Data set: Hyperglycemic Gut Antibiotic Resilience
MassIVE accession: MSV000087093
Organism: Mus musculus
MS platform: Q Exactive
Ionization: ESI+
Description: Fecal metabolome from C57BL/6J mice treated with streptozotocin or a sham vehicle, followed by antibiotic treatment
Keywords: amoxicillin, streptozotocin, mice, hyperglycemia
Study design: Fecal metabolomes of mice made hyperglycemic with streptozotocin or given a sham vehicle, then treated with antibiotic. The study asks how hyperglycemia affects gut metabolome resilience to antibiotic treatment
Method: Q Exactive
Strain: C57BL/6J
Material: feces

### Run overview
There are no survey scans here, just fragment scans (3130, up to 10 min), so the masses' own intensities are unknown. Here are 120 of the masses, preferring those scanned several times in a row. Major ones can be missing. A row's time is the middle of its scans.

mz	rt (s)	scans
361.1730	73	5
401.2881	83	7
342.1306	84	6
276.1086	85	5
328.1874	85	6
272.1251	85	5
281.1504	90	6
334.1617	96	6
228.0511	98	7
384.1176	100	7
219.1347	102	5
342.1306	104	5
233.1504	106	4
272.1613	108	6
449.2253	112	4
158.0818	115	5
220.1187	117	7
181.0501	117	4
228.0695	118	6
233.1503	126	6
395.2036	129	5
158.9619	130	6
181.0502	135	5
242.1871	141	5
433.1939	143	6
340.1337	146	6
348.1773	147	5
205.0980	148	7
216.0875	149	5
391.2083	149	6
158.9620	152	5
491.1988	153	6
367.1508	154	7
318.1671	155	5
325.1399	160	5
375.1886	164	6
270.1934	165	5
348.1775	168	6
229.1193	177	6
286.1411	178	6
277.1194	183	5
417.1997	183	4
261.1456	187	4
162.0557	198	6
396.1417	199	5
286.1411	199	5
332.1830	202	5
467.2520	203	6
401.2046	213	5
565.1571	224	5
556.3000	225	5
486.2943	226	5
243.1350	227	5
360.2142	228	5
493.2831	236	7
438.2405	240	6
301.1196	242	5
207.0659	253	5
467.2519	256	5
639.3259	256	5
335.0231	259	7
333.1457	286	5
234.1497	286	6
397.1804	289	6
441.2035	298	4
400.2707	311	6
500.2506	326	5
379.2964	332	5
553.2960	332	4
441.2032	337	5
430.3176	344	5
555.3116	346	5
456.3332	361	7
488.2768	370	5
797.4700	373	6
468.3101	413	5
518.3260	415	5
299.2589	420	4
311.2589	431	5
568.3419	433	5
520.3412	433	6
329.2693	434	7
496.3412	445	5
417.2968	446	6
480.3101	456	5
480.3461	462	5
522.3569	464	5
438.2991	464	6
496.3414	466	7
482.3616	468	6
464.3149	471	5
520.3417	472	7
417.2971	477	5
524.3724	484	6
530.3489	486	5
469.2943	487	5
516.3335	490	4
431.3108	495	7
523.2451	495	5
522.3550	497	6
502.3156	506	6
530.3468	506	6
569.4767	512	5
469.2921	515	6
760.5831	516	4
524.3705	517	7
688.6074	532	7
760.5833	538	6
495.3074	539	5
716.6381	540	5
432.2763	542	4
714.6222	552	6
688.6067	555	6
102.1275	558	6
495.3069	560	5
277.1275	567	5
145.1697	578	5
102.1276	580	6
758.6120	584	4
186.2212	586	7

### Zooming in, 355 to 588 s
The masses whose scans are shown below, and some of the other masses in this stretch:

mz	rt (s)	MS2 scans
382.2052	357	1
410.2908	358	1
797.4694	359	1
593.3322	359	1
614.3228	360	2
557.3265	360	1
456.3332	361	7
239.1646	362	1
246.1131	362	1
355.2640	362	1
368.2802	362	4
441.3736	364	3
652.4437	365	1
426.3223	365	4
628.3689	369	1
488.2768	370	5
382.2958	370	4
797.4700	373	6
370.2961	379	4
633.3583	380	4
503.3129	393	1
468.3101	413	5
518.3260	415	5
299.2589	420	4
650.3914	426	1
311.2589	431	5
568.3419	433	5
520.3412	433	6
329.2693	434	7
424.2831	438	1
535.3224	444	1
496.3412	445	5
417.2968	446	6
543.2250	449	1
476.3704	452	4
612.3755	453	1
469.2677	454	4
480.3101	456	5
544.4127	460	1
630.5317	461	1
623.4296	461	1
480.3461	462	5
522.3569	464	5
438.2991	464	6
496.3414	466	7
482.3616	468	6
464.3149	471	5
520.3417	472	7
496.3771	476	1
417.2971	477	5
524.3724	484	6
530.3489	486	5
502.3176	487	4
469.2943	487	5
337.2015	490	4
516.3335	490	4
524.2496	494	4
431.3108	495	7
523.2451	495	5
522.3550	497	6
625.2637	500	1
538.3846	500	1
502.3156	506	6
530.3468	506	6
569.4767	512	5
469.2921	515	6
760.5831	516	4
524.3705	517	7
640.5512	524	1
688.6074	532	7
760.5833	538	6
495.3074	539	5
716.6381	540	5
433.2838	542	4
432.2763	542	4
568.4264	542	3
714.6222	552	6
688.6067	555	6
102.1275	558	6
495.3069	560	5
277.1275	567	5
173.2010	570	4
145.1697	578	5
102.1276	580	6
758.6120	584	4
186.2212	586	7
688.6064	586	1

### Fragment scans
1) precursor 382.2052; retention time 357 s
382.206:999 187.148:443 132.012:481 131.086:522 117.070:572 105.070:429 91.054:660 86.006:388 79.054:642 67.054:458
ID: Ion C20H32NO4S+, likely [M+H]+ of C20H31NO4S; structure open. Class: Carboxylic acids and derivatives.
Peak formulas, by exact mass:
- 67.054 C5H7+
- 79.054 C6H7+
- 86.006 C3H4NS+
- 91.054 C7H7+
- 105.070 C8H9+
- 117.070 C9H9+
- 131.086 C10H11+
- 132.012 C4H6NO2S+
- 187.148 C14H19+
- 382.206 C20H32NO4S+ (precursor)

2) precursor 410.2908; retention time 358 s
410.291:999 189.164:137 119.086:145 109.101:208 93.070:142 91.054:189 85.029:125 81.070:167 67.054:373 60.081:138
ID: Ion C23H40NO5+, likely [M+H]+ of C23H39NO5; structure open.
Peak formulas, by exact mass:
- 60.081 C3H10N+
- 67.054 C5H7+
- 81.070 C6H9+
- 85.029 C4H5O2+
- 91.054 C7H7+
- 93.070 C7H9+
- 109.101 C8H13+
- 119.086 C9H11+
- 189.164 C14H21+
- 410.291 C23H40NO5+ (precursor)

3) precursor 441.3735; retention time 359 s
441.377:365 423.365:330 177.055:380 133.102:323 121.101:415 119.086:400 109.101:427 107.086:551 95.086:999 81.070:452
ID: Composition C30H49O2+; not identified further.
Peak formulas, by exact mass:
- 81.070 C6H9+
- 95.086 C7H11+
- 107.086 C8H11+
- 109.101 C8H13+
- 119.086 C9H11+
- 121.101 C9H13+
- 133.102 C10H13+
- 423.365 C30H47O+ loss of H2O
- 441.377 C30H49O2+ (precursor)

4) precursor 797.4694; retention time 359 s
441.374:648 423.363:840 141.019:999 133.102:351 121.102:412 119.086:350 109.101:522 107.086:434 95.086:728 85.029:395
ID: [M+H]+ of C42H68O14; a weak lead is Soyasaponin III, CC1(C)CC(O)C2(C)CCC3(C)C(=CCC4C5(C)CCC(OC6OC(C(=O)O)C(O)C(O)C6OC6OC(CO)C(O)C(O)C6O)C(C)(CO)C5CCC43C)C2C1 or something close to it.
Peak formulas, by exact mass:
- 85.029 C4H5O2+
- 95.086 C7H11+
- 107.086 C8H11+
- 109.101 C8H13+
- 119.086 C9H11+
- 121.102 C9H13+
- 133.102 C10H13+
- 141.019 C6H5O4+
- 423.363 C30H47O+
- 441.374 C30H49O2+
Chance of each structure for C42H68O14 [M+H]+:
- Soyasaponin III, CC1(C)CC(O)C2(C)CCC3(C)C(=CCC4C5(C)CCC(OC6OC(C(=O)O)C(O)C(O)C6OC6OC(CO)C(O)C(O)C6O)C(C)(CO)C5CCC43C)C2C1: 0.29
- something else: 0.71

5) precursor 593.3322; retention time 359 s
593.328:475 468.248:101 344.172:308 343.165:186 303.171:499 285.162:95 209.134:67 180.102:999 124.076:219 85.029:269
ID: Ion C33H45N4O6+, likely [M+H]+ of C33H44N4O6; structure open. This scan alone may not settle the call.
Peak formulas, by exact mass:
- 85.029 C4H5O2+
- 124.076 C7H10NO+
- 180.102 C10H14NO2+
- 209.134 C16H17+
- 285.162 C17H21N2O2+
- 303.171 C17H23N2O3+
- 343.165 C19H23N2O4+
- 344.172 C19H24N2O4+•
- 468.248 C26H34N3O5+
- 593.328 C33H45N4O6+ (precursor)

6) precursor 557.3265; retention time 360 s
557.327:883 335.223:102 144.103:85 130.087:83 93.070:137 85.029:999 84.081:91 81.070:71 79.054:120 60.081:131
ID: By mass alone: 144.103 C7H14NO2+, 130.087 C6H12NO2+, 93.070 C7H9+, 85.029 C4H5O2+, 84.081 C5H10N+, 81.070 C6H9+, 79.054 C6H7+, 60.081 C3H10N+. Ranked ion formulas (unconfirmed): C28H49N2O7S+ 0.10.

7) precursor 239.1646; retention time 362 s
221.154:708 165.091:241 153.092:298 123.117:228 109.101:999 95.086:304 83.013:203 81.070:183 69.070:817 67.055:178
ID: Composition C14H23O3+; not identified further.
Peak formulas, by exact mass:
- 67.055 C5H7+
- 69.070 C5H9+
- 81.070 C6H9+
- 83.013 C4H3O2+
- 95.086 C7H11+
- 109.101 C8H13+
- 123.117 C9H15+
- 153.092 C9H13O2+ loss of C5H10O
- 165.091 C10H13O2+ loss of C4H10O
- 221.154 C14H21O2+ loss of H2O

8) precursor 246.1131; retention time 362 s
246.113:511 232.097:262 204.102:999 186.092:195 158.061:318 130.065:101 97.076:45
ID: Composition C14H16NO3+; not identified further.
Peak formulas, by exact mass:
- 130.065 C9H8N+
- 158.061 C10H8NO+ loss of C4H8O2
- 186.092 C12H12NO+ loss of C2H4O2
- 204.102 C12H14NO2+ loss of C2H2O
- 232.097 C13H14NO3+ loss of CH2
- 246.113 C14H16NO3+ (precursor)

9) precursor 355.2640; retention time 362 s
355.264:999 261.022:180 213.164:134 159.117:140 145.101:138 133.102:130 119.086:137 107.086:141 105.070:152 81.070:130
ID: Composition C24H35O2+; not identified further. Class: Steroids and steroid derivatives. Possibly formed in the source.
Peak formulas, by exact mass:
- 81.070 C6H9+
- 105.070 C8H9+
- 107.086 C8H11+
- 119.086 C9H11+
- 133.102 C10H13+
- 145.101 C11H13+
- 159.117 C12H15+
- 213.164 C16H21+
- 355.264 C24H35O2+ (precursor)

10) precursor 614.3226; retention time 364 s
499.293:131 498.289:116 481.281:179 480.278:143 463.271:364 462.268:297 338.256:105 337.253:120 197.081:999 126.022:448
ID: Unknown.

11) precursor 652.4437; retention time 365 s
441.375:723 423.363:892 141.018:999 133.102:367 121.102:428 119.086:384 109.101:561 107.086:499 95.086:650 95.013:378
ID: Ion C36H62NO9+, likely [M+NH4]+ of C36H58O9; structure open.
Peak formulas, by exact mass:
- 95.013 C5H3O2+
- 95.086 C7H11+
- 107.086 C8H11+
- 109.101 C8H13+
- 119.086 C9H11+
- 121.102 C9H13+
- 133.102 C10H13+
- 141.018 C6H5O4+
- 423.363 C30H47O+
- 441.375 C30H49O2+

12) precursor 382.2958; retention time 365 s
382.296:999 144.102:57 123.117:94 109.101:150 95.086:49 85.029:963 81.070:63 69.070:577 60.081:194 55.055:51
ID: [M+H]+ of CAR 15:2, C22H39NO4 (rule-based lipid annotation). Double-bond position and branching are not determined.
Peak formulas, by exact mass:
- 55.055 C4H7+
- 60.081 C3H10N+
- 69.070 C5H9+
- 81.070 C6H9+
- 85.029 C4H5O2+
- 95.086 C7H11+
- 109.101 C8H13+
- 123.117 C9H15+
- 144.102 C7H14NO2+
- 382.296 C22H40NO4+ (precursor)

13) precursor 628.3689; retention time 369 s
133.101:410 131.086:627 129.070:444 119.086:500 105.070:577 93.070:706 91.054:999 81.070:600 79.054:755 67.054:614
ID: By mass alone: 133.101 C10H13+, 131.086 C10H11+, 129.070 C10H9+, 119.086 C9H11+, 105.070 C8H9+, 93.070 C7H9+, 91.054 C7H7+, 81.070 C6H9+, 79.054 C6H7+, 67.054 C5H7+. Ranked ion formulas (unconfirmed): C32H54NO11+ 0.17.

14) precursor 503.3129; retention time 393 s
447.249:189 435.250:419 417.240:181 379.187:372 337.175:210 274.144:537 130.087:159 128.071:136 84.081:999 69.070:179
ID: Tentative composition C28H43N2O6+.
Peak formulas, by exact mass:
- 69.070 C5H9+
- 84.081 C5H10N+
- 128.071 C6H10NO2+
- 130.087 C6H12NO2+
- 274.144 C16H20NO3+
- 337.175 C17H25N2O5+
- 379.187 C19H27N2O6+
- 417.240 C23H33N2O5+ loss of C5H10O
- 435.250 C23H35N2O6+ loss of C5H8
- 447.249 C24H35N2O6+ loss of C4H8

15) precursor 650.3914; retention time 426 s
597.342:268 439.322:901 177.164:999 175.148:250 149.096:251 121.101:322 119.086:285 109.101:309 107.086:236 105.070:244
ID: Ion C35H56NO10+, likely [M+NH4]+ of C35H52O10; structure open.
Peak formulas, by exact mass:
- 105.070 C8H9+
- 107.086 C8H11+
- 109.101 C8H13+
- 119.086 C9H11+
- 121.101 C9H13+
- 149.096 C10H13O+
- 175.148 C13H19+
- 177.164 C13H21+
- 439.322 C29H43O3+
- 597.342 C35H49O8+ loss of 2 H2O + NH3

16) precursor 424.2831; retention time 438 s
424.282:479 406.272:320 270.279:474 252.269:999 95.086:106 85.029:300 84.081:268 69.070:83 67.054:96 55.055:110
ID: A weak lead: LPE O-15:1, C20H42NO6P, [M+H]+.
Peak formulas, by exact mass:
- 55.055 C4H7+
- 67.054 C5H7+
- 69.070 C5H9+
- 84.081 C5H10N+
- 85.029 C4H5O2+
- 95.086 C7H11+
- 252.269 C17H34N+
- 270.279 C17H36NO+
- 406.272 C20H41NO5P+ loss of H2O
- 424.282 C20H43NO6P+ (precursor)

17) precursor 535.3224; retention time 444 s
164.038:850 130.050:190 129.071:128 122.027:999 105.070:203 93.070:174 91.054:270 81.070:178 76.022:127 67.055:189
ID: By mass alone: 130.050 C5H8NO3+, 129.071 C10H9+, 105.070 C8H9+, 93.070 C7H9+, 91.054 C7H7+, 81.070 C6H9+, 67.055 C5H7+. Ranked ion formulas (unconfirmed): C29H47N2O5S+ 0.20.

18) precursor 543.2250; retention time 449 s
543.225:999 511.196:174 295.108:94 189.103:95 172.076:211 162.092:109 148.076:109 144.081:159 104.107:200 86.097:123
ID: Ranked ion formulas (unconfirmed): C30H31N4O6+ 0.50. The first would be C30H30N4O6 as [M+H]+. If C30H31N4O6+: fragments: 511.196 C29H27N4O5+, 295.108 C17H15N2O3+, 189.103 C11H13N2O+, 172.076 C11H10NO+, 162.092 C10H12NO+, 148.076 C9H10NO+, 144.081 C10H10N+, 104.107 C5H14NO+, 86.097 C5H12N+.

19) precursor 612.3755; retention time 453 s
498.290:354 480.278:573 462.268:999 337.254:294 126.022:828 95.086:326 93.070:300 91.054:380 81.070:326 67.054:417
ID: By mass alone: 95.086 C7H11+, 93.070 C7H9+, 91.054 C7H7+, 81.070 C6H9+, 67.054 C5H7+.

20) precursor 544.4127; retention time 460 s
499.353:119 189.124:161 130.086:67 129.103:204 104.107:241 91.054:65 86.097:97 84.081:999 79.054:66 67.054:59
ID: Tentative composition C32H54N3O4+.
Peak formulas, by exact mass:
- 67.054 C5H7+
- 79.054 C6H7+
- 84.081 C5H10N+
- 86.097 C5H12N+
- 91.054 C7H7+
- 104.107 C5H14NO+
- 129.103 C6H13N2O+
- 130.086 C6H12NO2+
- 189.124 C8H17N2O3+
- 499.353 C30H47N2O4+ loss of C2H7N

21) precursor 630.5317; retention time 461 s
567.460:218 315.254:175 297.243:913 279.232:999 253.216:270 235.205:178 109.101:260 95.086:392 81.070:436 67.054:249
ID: Ion C36H72NO7+, likely [M+NH4]+ of C36H68O7; structure open.
Peak formulas, by exact mass:
- 67.054 C5H7+
- 81.070 C6H9+
- 95.086 C7H11+
- 109.101 C8H13+
- 235.205 C16H27O+
- 253.216 C16H29O2+
- 279.232 C18H31O2+
- 297.243 C18H33O3+
- 315.254 C18H35O4+

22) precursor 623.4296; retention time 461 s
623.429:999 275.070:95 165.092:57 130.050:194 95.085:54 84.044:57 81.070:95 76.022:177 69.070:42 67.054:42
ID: By mass alone: 165.092 C10H13O2+, 130.050 C5H8NO3+, 95.085 C7H11+, 84.044 C4H6NO+, 81.070 C6H9+, 69.070 C5H9+, 67.054 C5H7+.

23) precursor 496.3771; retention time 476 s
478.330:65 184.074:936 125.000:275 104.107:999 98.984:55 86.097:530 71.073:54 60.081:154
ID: A weak lead: LPC O-17:0, C25H54NO6P, [M+H]+.
Peak formulas, by exact mass:
- 60.081 C3H10N+
- 86.097 C5H12N+
- 98.984 H4O4P+
- 104.107 C5H14NO+
- 125.000 C2H6O4P+
- 184.074 C5H15NO4P+

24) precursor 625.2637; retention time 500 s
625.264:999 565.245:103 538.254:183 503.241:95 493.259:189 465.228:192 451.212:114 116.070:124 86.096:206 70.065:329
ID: By mass alone: 116.070 C5H10NO2+, 86.096 C5H12N+, 70.065 C4H8N+.

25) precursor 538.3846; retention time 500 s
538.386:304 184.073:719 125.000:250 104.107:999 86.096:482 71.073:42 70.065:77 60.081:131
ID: Ion C27H57NO7P+, likely [M+H]+ of C27H56NO7P; structure open. Class: Glycerophospholipids.
Peak formulas, by exact mass:
- 60.081 C3H10N+
- 70.065 C4H8N+
- 86.096 C5H12N+
- 104.107 C5H14NO+
- 125.000 C2H6O4P+
- 184.073 C5H15NO4P+
- 538.386 C27H57NO7P+ (precursor)

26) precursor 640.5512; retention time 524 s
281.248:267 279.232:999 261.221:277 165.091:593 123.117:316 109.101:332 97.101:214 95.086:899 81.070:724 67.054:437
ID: Tentative composition C38H74NO6+.
Peak formulas, by exact mass:
- 67.054 C5H7+
- 81.070 C6H9+
- 95.086 C7H11+
- 97.101 C7H13+
- 109.101 C8H13+
- 123.117 C9H15+
- 165.091 C10H13O2+
- 261.221 C18H29O+
- 279.232 C18H31O2+
- 281.248 C18H33O2+
Chance of each structure for C38H70O6 [M+NH4]+:
- CCCCCCC(O)CC=CCCCCCCCC(=O)OCCOC(=O)CCCCCCCC=CCC(O)CCCCCC: 0.23
- CCCCCCCCC1OC1CCCCCCCC(=O)OCCOC(=O)CCCCCCCC1OC1CCCCCCCC: 0.07
- something else: 0.70

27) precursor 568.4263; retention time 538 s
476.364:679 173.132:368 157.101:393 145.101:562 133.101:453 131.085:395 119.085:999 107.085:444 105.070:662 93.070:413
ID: By mass alone: 173.132 C13H17+, 157.101 C12H13+, 145.101 C11H13+, 133.101 C10H13+, 131.085 C10H11+, 119.085 C9H11+, 107.085 C8H11+, 105.070 C8H9+, 93.070 C7H9+.

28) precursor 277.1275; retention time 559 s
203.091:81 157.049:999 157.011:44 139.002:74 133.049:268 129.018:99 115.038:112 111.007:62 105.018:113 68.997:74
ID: C12H20O7, seen as [M+H]+. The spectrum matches Triethyl citrate, CCOC(=O)CC(O)(CC(=O)OCC)C(=O)OCC (MSI level 2).
Peak formulas, by exact mass:
- 68.997 C3HO2+
- 105.018 C3H5O4+
- 111.007 C5H3O3+
- 115.038 C5H7O3+
- 129.018 C5H5O4+
- 133.049 C5H9O4+
- 157.049 C7H9O4+
- 203.091 C9H15O5+ loss of C3H6O2

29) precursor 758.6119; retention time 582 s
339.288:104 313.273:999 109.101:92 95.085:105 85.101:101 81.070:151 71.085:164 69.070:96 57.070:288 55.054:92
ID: By mass alone: 109.101 C8H13+, 95.085 C7H11+, 85.101 C6H13+, 81.070 C6H9+, 71.085 C5H11+, 69.070 C5H9+, 57.070 C4H9+, 55.054 C4H7+. Ranked ion formulas (unconfirmed): C50H80NO4+ 0.26.

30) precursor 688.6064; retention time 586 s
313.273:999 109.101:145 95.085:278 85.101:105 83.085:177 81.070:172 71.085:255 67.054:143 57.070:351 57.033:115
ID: Ion C40H82NO7+, likely [M+NH4]+ of C40H78O7; structure open.
Peak formulas, by exact mass:
- 57.033 C3H5O+
- 57.070 C4H9+
- 67.054 C5H7+
- 71.085 C5H11+
- 81.070 C6H9+
- 83.085 C6H11+
- 85.101 C6H13+
- 95.085 C7H11+
- 109.101 C8H13+
Chance of each structure for C40H78O7 [M+NH4]+:
- CCCCCCCCCCCCCCCCCC(=O)OCC(O)COCC(O)COC(=O)CCCCCCCCCCCCCCC (in silico): 0.06
- CCCCCCCCCCCCCCCCCC(=O)OCC(COC(=O)CCCCCCCCCCCCCCC)OCC(O)CO: 0.04
- CCCCCCCCCCCCCCCCCC(=O)OCC(CO)OC(CO)COC(=O)CCCCCCCCCCCCCCC: 0.04
- something else: 0.86

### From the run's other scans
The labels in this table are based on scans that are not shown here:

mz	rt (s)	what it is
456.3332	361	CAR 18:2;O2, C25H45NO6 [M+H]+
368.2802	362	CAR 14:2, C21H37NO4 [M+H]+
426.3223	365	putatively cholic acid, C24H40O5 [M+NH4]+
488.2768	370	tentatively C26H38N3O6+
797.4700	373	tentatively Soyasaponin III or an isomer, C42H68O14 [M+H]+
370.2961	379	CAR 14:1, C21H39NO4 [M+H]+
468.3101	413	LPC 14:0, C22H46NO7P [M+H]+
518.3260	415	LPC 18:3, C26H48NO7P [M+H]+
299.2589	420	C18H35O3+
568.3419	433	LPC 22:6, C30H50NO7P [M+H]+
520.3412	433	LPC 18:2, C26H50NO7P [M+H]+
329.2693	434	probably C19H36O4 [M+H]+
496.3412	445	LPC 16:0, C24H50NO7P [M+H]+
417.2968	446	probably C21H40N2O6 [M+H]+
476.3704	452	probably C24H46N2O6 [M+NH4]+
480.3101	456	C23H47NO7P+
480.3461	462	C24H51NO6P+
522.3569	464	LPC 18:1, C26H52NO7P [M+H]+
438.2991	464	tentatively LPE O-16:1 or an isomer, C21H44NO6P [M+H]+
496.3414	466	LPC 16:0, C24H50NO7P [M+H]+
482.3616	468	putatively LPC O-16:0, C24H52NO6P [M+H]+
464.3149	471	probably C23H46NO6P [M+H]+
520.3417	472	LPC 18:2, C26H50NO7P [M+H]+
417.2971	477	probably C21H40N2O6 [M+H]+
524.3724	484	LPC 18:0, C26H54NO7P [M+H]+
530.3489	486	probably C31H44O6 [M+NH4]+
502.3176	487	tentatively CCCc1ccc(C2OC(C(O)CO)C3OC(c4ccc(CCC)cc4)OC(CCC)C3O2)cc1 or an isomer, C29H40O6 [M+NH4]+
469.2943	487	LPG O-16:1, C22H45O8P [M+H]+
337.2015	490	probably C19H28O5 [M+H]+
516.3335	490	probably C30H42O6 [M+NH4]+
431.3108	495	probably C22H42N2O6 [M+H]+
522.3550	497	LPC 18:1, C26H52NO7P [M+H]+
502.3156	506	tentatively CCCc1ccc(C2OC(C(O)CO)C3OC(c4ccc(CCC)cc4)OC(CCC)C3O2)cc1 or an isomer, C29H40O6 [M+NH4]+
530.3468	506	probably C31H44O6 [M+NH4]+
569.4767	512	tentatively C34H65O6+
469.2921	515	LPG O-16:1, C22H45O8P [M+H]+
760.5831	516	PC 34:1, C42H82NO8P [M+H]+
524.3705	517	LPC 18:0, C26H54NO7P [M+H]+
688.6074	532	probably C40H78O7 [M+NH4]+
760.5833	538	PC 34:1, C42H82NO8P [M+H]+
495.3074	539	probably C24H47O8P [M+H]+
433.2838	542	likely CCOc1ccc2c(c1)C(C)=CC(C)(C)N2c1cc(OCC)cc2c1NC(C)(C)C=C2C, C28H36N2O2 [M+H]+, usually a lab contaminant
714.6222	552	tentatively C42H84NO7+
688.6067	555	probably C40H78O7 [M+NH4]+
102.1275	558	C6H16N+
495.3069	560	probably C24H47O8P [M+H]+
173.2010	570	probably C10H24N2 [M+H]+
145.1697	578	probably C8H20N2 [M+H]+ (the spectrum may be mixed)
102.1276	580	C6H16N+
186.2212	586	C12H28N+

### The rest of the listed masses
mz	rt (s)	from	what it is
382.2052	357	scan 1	probably C20H31NO4S [M+H]+
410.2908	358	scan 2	probably C23H39NO5 [M+H]+
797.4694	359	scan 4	tentatively Soyasaponin III or an isomer, C42H68O14 [M+H]+
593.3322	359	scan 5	probably C33H44N4O6 [M+H]+
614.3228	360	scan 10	not assigned
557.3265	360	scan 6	not assigned
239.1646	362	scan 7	C14H23O3+
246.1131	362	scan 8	C14H16NO3+
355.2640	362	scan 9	C24H35O2+
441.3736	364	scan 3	C30H49O2+
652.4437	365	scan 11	probably C36H58O9 [M+NH4]+
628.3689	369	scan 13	not assigned
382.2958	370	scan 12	CAR 15:2, C22H39NO4 [M+H]+
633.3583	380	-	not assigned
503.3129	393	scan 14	tentatively C28H43N2O6+
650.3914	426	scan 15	probably C35H52O10 [M+NH4]+
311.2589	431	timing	probably [M+H-H2O]+ of the molecule that gives 329.2693 (C19H36O4)
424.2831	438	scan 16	tentatively LPE O-15:1, C20H42NO6P [M+H]+
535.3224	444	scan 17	not assigned
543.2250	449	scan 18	not assigned
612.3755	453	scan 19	not assigned
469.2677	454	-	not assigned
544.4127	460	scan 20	tentatively C32H54N3O4+
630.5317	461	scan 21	probably C36H68O7 [M+NH4]+
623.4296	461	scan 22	not assigned
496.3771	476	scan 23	tentatively LPC O-17:0, C25H54NO6P [M+H]+
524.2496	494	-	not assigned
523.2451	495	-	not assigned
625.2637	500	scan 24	not assigned
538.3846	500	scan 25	probably C27H56NO7P [M+H]+
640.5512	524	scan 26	tentatively C38H74NO6+
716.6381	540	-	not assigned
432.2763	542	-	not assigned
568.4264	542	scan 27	not assigned
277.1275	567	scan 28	putatively Triethyl citrate, C12H20O7 [M+H]+, usually a lab contaminant
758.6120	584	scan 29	not assigned
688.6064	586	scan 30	probably C40H78O7 [M+NH4]+

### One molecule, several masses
- At 434 s, 2 masses probably come from one molecule, C19H36O4: 329.2693 [M+H]+ and 311.2589 [M+H-H2O]+.